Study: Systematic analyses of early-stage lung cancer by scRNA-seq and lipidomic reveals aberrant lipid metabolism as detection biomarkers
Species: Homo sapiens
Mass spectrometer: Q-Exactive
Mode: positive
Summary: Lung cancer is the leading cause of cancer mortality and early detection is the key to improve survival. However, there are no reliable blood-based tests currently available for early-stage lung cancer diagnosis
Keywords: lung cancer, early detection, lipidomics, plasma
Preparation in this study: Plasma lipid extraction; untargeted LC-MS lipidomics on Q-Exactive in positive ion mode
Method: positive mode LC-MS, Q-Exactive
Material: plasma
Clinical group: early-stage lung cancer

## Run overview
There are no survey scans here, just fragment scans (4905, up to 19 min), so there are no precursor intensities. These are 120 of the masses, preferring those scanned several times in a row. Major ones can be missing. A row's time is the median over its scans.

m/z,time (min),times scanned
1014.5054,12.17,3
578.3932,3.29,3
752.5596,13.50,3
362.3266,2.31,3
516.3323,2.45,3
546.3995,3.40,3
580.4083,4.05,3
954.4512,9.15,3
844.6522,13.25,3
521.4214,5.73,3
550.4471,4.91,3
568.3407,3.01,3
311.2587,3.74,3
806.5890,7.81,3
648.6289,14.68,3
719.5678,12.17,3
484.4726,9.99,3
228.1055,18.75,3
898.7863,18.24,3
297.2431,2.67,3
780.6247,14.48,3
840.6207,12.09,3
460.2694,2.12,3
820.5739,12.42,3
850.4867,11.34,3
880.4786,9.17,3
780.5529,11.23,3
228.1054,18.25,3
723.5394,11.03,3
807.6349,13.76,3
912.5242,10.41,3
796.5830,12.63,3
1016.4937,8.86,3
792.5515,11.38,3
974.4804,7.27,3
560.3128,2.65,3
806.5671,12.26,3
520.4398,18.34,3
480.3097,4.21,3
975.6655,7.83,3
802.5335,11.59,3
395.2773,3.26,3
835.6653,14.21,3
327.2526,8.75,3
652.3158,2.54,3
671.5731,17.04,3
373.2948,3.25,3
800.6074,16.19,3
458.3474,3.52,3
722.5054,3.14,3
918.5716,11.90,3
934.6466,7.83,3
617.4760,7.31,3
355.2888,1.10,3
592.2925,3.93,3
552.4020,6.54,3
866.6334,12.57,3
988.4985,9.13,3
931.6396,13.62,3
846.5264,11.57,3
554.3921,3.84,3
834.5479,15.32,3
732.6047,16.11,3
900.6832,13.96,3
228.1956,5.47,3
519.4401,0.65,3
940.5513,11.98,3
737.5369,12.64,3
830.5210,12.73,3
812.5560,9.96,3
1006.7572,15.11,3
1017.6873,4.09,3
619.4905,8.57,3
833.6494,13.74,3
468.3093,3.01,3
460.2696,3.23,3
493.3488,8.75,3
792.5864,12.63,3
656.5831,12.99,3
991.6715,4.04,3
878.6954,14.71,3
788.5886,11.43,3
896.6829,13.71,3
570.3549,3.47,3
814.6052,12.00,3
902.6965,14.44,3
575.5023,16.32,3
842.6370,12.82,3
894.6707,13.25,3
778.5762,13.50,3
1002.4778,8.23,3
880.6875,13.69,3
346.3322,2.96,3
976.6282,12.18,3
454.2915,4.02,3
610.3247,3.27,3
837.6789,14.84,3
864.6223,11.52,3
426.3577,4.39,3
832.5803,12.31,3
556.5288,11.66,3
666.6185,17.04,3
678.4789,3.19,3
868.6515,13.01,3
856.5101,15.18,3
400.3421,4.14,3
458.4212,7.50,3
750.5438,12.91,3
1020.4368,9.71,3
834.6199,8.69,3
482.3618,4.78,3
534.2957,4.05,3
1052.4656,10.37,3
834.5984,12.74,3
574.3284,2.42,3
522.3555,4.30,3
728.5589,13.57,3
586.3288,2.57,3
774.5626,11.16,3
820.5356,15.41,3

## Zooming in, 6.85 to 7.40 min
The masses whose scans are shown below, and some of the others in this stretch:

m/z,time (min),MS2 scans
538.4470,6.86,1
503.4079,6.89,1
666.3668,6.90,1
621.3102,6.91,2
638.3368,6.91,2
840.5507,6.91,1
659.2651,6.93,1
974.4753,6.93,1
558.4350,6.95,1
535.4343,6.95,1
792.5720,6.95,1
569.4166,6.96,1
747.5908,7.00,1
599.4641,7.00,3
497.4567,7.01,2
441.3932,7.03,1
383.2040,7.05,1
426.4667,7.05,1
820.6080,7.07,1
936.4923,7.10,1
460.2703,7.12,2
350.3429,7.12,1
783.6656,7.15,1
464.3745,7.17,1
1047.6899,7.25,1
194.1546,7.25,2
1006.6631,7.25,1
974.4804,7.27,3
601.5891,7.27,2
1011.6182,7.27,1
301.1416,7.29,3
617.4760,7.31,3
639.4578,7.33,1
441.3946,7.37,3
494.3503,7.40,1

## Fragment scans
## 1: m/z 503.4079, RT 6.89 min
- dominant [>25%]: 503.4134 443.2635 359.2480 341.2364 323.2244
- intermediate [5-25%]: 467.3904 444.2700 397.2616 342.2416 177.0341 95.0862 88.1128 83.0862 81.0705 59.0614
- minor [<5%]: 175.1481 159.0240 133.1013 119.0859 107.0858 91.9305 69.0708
Small ions: 95.0862 C7H11+, 88.1128 C5H14N+, 83.0862 C6H11+, 81.0705 C6H9+, 59.0614 C2H7N2+.

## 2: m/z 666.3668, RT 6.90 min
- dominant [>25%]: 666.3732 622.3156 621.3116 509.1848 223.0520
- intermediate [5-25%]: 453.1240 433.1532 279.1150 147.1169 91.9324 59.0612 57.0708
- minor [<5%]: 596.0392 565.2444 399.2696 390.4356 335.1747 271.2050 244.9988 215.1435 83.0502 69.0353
Mass differences fit C2H7N to 621.3116. Small ions: 59.0612 C2H7N2+, 57.0708 C4H9+.

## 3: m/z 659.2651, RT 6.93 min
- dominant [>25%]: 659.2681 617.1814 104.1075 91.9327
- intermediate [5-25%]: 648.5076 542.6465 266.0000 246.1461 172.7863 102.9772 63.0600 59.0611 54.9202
Ion formula C33H50KO7P2+; adduct and structure open. This ion alone may not settle the call. Much of the strong signal is not assigned to this ion.

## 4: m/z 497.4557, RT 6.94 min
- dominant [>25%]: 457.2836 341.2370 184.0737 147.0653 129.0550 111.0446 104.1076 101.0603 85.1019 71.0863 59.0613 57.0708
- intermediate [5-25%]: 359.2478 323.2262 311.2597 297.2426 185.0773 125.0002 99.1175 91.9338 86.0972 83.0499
Small ions: 104.1076 C5H14NO+, 99.1175 C7H15+, 86.0972 C5H12N+, 85.1019 C6H13+, 71.0863 C5H11+, 59.0613 C2H7N2+, 57.0708 C4H9+.

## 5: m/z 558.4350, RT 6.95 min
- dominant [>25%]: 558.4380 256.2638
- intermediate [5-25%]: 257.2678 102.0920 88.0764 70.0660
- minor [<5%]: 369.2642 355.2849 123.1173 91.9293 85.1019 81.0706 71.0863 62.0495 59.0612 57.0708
Best ion formula, uncertain: C31H60NO7+. (p = 0.88). Class: Glycerolipids. A better scan would help confirm this.
Peak assignments: 57.0708: C4H9+; 256.2638: C16H34NO+; 369.2642: C21H37O5+ (loss of C10H23NO2); 558.4380: precursor

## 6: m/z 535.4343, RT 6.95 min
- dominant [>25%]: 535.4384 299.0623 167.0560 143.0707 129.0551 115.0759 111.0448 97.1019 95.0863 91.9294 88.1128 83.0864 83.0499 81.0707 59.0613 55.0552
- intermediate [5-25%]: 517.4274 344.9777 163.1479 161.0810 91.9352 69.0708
Mass differences fit H2O to 517.4274. Small ions: 97.1019 C7H13+, 95.0863 C7H11+, 88.1128 C5H14N+, 83.0864 C6H11+, 81.0707 C6H9+, 69.0708 C5H9+, 59.0613 C2H7N2+, 55.0552 C4H7+.

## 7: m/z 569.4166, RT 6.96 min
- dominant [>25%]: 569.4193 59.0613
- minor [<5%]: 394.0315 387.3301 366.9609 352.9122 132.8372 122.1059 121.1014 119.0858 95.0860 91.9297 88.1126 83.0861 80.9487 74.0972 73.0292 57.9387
Small ions: 119.0858 C9H11+, 95.0860 C7H11+, 88.1126 C5H14N+, 83.0861 C6H11+, 74.0972 C4H12N+, 73.0292 C3H5O2+, 59.0613 C2H7N2+. Candidate ion formulas, none certain: C31H57N2O7+, score 0.13.

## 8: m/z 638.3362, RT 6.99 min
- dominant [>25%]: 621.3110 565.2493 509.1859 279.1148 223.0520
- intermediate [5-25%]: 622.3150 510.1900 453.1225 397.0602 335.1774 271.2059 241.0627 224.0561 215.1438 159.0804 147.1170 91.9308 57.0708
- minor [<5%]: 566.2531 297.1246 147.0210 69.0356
[M+NH4]+ of C33H50O7P2; best candidate, uncertain: CC(C)(C)c1ccc(OP2OCC3(CO2)COP(=O)(Oc2ccc(C(C)(C)C)cc2C(C)(C)C)OC3)c(C(C)(C)C)c1. (p = 0.55).
Candidates for C33H50O7P2 [M+NH4]+, with the chance of each: 55% CC(C)(C)c1ccc(OP2OCC3(CO2)COP(=O)(Oc2ccc(C(C)(C)C)cc2C(C)(C)C)OC3)c(C(C)(C)C)c1; 45% none of these
Peak assignments: 57.0708: C4H9+; 147.0210: C5H8O3P+; 147.1170: C11H15+; 159.0804: C11H11O+; 215.1438: C15H19O+; 241.0627: C11H14O4P+; 271.2059: C19H27O+; 297.1246: C15H22O4P+; 397.0602: C17H19O7P2+; 453.1225: C21H27O7P2+ (loss of C12H27N); 509.1859: C25H35O7P2+ (loss of C8H19N); 565.2493: C29H43O7P2+ (loss of C4H11N); 621.3110: C33H51O7P2+ (loss of NH3)

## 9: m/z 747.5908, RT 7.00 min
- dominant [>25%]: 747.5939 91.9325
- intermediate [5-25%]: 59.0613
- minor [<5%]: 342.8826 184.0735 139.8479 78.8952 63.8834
Best ion formula, uncertain: C42H84O8P+. A better scan would help confirm this.

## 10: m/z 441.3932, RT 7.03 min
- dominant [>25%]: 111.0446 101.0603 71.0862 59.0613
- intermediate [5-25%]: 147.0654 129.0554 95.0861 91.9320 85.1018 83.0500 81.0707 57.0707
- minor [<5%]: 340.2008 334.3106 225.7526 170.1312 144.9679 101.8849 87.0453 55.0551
C27H53O4+; most likely C27H52O4 as [M+H]+. No structure assigned. (p = 0.88). Class: Fatty Acyls.
Candidates for C27H52O4 [M+H]+, with the chance of each: 14% CCCCCCCCCCCCCOC(=O)CCCCC(=O)OCCCCCCCC (in silico); 86% none of these
Peak assignments: 57.0707: C4H9+; 71.0862: C5H11+; 81.0707: C6H9+; 83.0500: C5H7O+; 85.1018: C6H13+; 95.0861: C7H11+; 101.0603: C5H9O2+; 111.0446: C6H7O2+; 129.0554: C6H9O3+; 147.0654: C6H11O4+

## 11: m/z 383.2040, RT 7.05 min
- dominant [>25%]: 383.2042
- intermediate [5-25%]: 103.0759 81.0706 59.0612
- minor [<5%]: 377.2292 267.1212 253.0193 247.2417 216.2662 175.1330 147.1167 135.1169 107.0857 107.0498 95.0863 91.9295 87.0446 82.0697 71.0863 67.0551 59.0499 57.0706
[M+Na]+ of C18H32O7, probably Tributyl citrate, CCCCOC(=O)CC(O)(CC(=O)OCCCC)C(=O)OCCCC. (p = 0.76).
Candidates for C18H32O7 [M+Na]+, with the chance of each: 76% Tributyl citrate, CCCCOC(=O)CC(O)(CC(=O)OCCCC)C(=O)OCCCC; 24% none of these
Peak assignments: 57.0706: C4H9+ from *CCCC; 59.0499: C3H7O+; 67.0551: C5H7+; 71.0863: C5H11+; 81.0706: C6H9+; 87.0446: C4H7O2+; 95.0863: C7H11+; 103.0759: C5H11O2+ from *C(=O)OCCCC; 107.0498: C7H7O+; 107.0857: C8H11+; 135.1169: C10H15+; 147.1167: C11H15+; 175.1330: C9H19O3+; 267.1212: C12H20NaO5+ (loss of C6H12O2); 383.2042: precursor

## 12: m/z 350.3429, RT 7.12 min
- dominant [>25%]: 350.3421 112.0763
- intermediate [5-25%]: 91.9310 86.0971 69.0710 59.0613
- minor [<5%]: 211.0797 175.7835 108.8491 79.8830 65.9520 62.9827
C23H44NO+; most likely C23H43NO as [M+H]+. No structure assigned. (p = 0.85). Class: Piperidines.
Peak assignments: 69.0710: C5H9+; 86.0971: C5H12N+; 112.0763: C6H10NO+; 350.3421: precursor

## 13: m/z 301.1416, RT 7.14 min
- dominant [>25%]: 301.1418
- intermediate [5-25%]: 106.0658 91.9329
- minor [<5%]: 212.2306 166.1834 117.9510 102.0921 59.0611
Small ions: 106.0658 C7H8N+, 59.0611 C2H7N2+.

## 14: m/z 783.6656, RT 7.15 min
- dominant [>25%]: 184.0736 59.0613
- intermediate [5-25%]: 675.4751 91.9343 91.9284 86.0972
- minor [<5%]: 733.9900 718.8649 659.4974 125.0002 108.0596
Small ions: 86.0972 C5H12N+, 59.0613 C2H7N2+.

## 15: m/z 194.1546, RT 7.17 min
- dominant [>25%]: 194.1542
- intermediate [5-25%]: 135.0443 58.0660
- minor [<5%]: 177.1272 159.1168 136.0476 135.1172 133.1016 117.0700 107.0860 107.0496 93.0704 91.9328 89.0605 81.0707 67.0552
C12H20NO+; most likely C12H19NO as [M+H]+. No structure assigned.

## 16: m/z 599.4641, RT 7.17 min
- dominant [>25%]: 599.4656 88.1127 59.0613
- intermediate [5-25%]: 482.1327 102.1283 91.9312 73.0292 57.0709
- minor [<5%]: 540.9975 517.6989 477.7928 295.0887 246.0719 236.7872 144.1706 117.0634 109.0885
Best ion formula, uncertain: C36H64NaO5+. This ion alone may not settle the call. Much of the strong signal is not assigned to this ion.

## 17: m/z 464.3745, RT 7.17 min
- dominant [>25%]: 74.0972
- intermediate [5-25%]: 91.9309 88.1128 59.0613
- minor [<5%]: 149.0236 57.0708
Best ion formula, uncertain: C28H50NO4+. A better scan would help confirm this. (p = 0.83).
Peak assignments: 74.0972: C4H12N+; 88.1128: C5H14N+

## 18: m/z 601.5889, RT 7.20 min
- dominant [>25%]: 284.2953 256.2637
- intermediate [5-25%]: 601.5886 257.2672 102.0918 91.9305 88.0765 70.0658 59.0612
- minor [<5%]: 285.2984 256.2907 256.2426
Small ions: 88.0765 C4H10NO+, 70.0658 C4H8N+, 59.0612 C2H7N2+. Candidate ion formulas, none certain: C36H77N2O4+, score 0.24.

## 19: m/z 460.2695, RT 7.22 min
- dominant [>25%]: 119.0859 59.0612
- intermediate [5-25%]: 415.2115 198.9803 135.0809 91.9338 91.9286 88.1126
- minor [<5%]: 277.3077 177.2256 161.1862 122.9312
Small ions: 119.0859 C9H11+, 88.1126 C5H14N+, 59.0612 C2H7N2+.

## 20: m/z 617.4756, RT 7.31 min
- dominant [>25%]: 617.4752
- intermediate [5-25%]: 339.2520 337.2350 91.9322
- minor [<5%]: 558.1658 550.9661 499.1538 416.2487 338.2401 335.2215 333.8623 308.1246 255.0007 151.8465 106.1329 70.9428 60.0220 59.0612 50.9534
C36H66NaO6+; most likely C36H66O6 as [M+Na]+. No structure assigned. (p = 0.70).
Peak assignments: 337.2350: C18H34NaO4+; 617.4752: precursor

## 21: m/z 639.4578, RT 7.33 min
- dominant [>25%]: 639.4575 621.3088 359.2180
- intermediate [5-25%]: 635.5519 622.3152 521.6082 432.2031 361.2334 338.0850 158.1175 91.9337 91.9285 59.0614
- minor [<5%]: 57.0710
Appears at about the same time as scan 20, and together they fit one molecule, C36H66O6, as [M+Na]+ there and [M+2Na-H]+ here. Going by this scan only: Small ions: 59.0614 C2H7N2+, 57.0710 C4H9+.

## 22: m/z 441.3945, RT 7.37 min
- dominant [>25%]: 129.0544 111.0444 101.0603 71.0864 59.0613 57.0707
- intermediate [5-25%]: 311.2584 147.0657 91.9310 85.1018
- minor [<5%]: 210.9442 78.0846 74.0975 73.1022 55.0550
C27H53O4+; most likely C27H52O4 as [M+H]+. No structure assigned. (p = 0.89). Class: Fatty Acyls.
Candidates for C27H52O4 [M+H]+, with the chance of each: 14% CCCCCCCCCCCCCOC(=O)CCCCC(=O)OCCCCCCCC (in silico); 86% none of these
Peak assignments: 55.0550: C4H7+; 57.0707: C4H9+; 71.0864: C5H11+; 85.1018: C6H13+; 101.0603: C5H9O2+; 111.0444: C6H7O2+; 129.0544: C6H9O3+; 147.0657: C6H11O4+; 311.2584: C19H35O3+ (loss of C8H18O)

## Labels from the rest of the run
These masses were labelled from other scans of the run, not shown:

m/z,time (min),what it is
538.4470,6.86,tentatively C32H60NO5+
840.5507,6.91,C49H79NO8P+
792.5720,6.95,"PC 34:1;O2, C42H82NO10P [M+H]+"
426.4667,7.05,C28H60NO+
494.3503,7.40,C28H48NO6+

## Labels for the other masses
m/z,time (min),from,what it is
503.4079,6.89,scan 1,unassigned
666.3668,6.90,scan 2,unassigned
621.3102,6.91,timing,"probably [M+H]+ of the molecule that gives 638.3368 (C33H50O7P2), usually a lab contaminant"
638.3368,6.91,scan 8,"tentatively CC(C)(C)c1ccc(OP2OCC3(CO2)COP(=O)(Oc2ccc(C(C)(C)C)cc2C(C)(C)C)OC3)c(C(C)(C)C)c1, C33H50O7P2 [M+NH4]+, usually a lab contaminant"
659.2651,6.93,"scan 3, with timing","probably [M+K]+ of the molecule that gives 638.3368 (C33H50O7P2), usually a lab contaminant"
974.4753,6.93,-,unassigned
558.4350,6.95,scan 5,tentatively C31H60NO7+
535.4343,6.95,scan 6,unassigned
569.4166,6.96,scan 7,unassigned
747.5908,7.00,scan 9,tentatively C42H84O8P+
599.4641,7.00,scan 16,tentatively C36H64NaO5+ (the spectrum may be mixed)
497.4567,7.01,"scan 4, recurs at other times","unassigned (perhaps background, or a peak's tail)"
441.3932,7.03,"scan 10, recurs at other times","probably C27H52O4 [M+H]+ (perhaps background, or a peak's tail)"
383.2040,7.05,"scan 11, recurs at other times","likely Tributyl citrate, C18H32O7 [M+Na]+, usually a lab contaminant (perhaps background, or a peak's tail)"
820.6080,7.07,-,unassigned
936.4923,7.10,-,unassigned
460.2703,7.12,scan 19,unassigned
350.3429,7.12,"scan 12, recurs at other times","probably C23H43NO [M+H]+ (perhaps background, or a peak's tail)"
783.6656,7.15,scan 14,unassigned
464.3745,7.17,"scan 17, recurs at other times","tentatively C28H50NO4+ (perhaps background, or a peak's tail)"
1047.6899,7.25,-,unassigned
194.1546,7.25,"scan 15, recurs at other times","probably C12H19NO [M+H]+ (perhaps background, or a peak's tail)"
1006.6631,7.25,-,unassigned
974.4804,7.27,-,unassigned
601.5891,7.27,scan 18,unassigned
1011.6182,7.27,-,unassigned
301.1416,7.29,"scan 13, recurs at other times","unassigned (perhaps background, or a peak's tail)"
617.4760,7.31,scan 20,probably C36H66O6 [M+Na]+
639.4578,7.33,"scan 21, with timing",probably [M+2Na-H]+ of the molecule that gives 617.4760 (C36H66O6)
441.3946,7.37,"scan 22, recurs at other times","probably C27H52O4 [M+H]+ (perhaps background, or a peak's tail)"

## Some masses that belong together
- At 6.91 min, 3 masses probably come from one molecule, tentatively CC(C)(C)c1ccc(OP2OCC3(CO2)COP(=O)(Oc2ccc(C(C)(C)C)cc2C(C)(C)C)OC3)c(C(C)(C)C)c1 (C33H50O7P2), usually a lab contaminant: 638.3368 [M+NH4]+, 621.3102 [M+H]+ and 659.2651 [M+K]+.
- At 7.31 min, 2 masses probably come from one molecule, C36H66O6: 617.4760 [M+Na]+ and 639.4578 [M+2Na-H]+.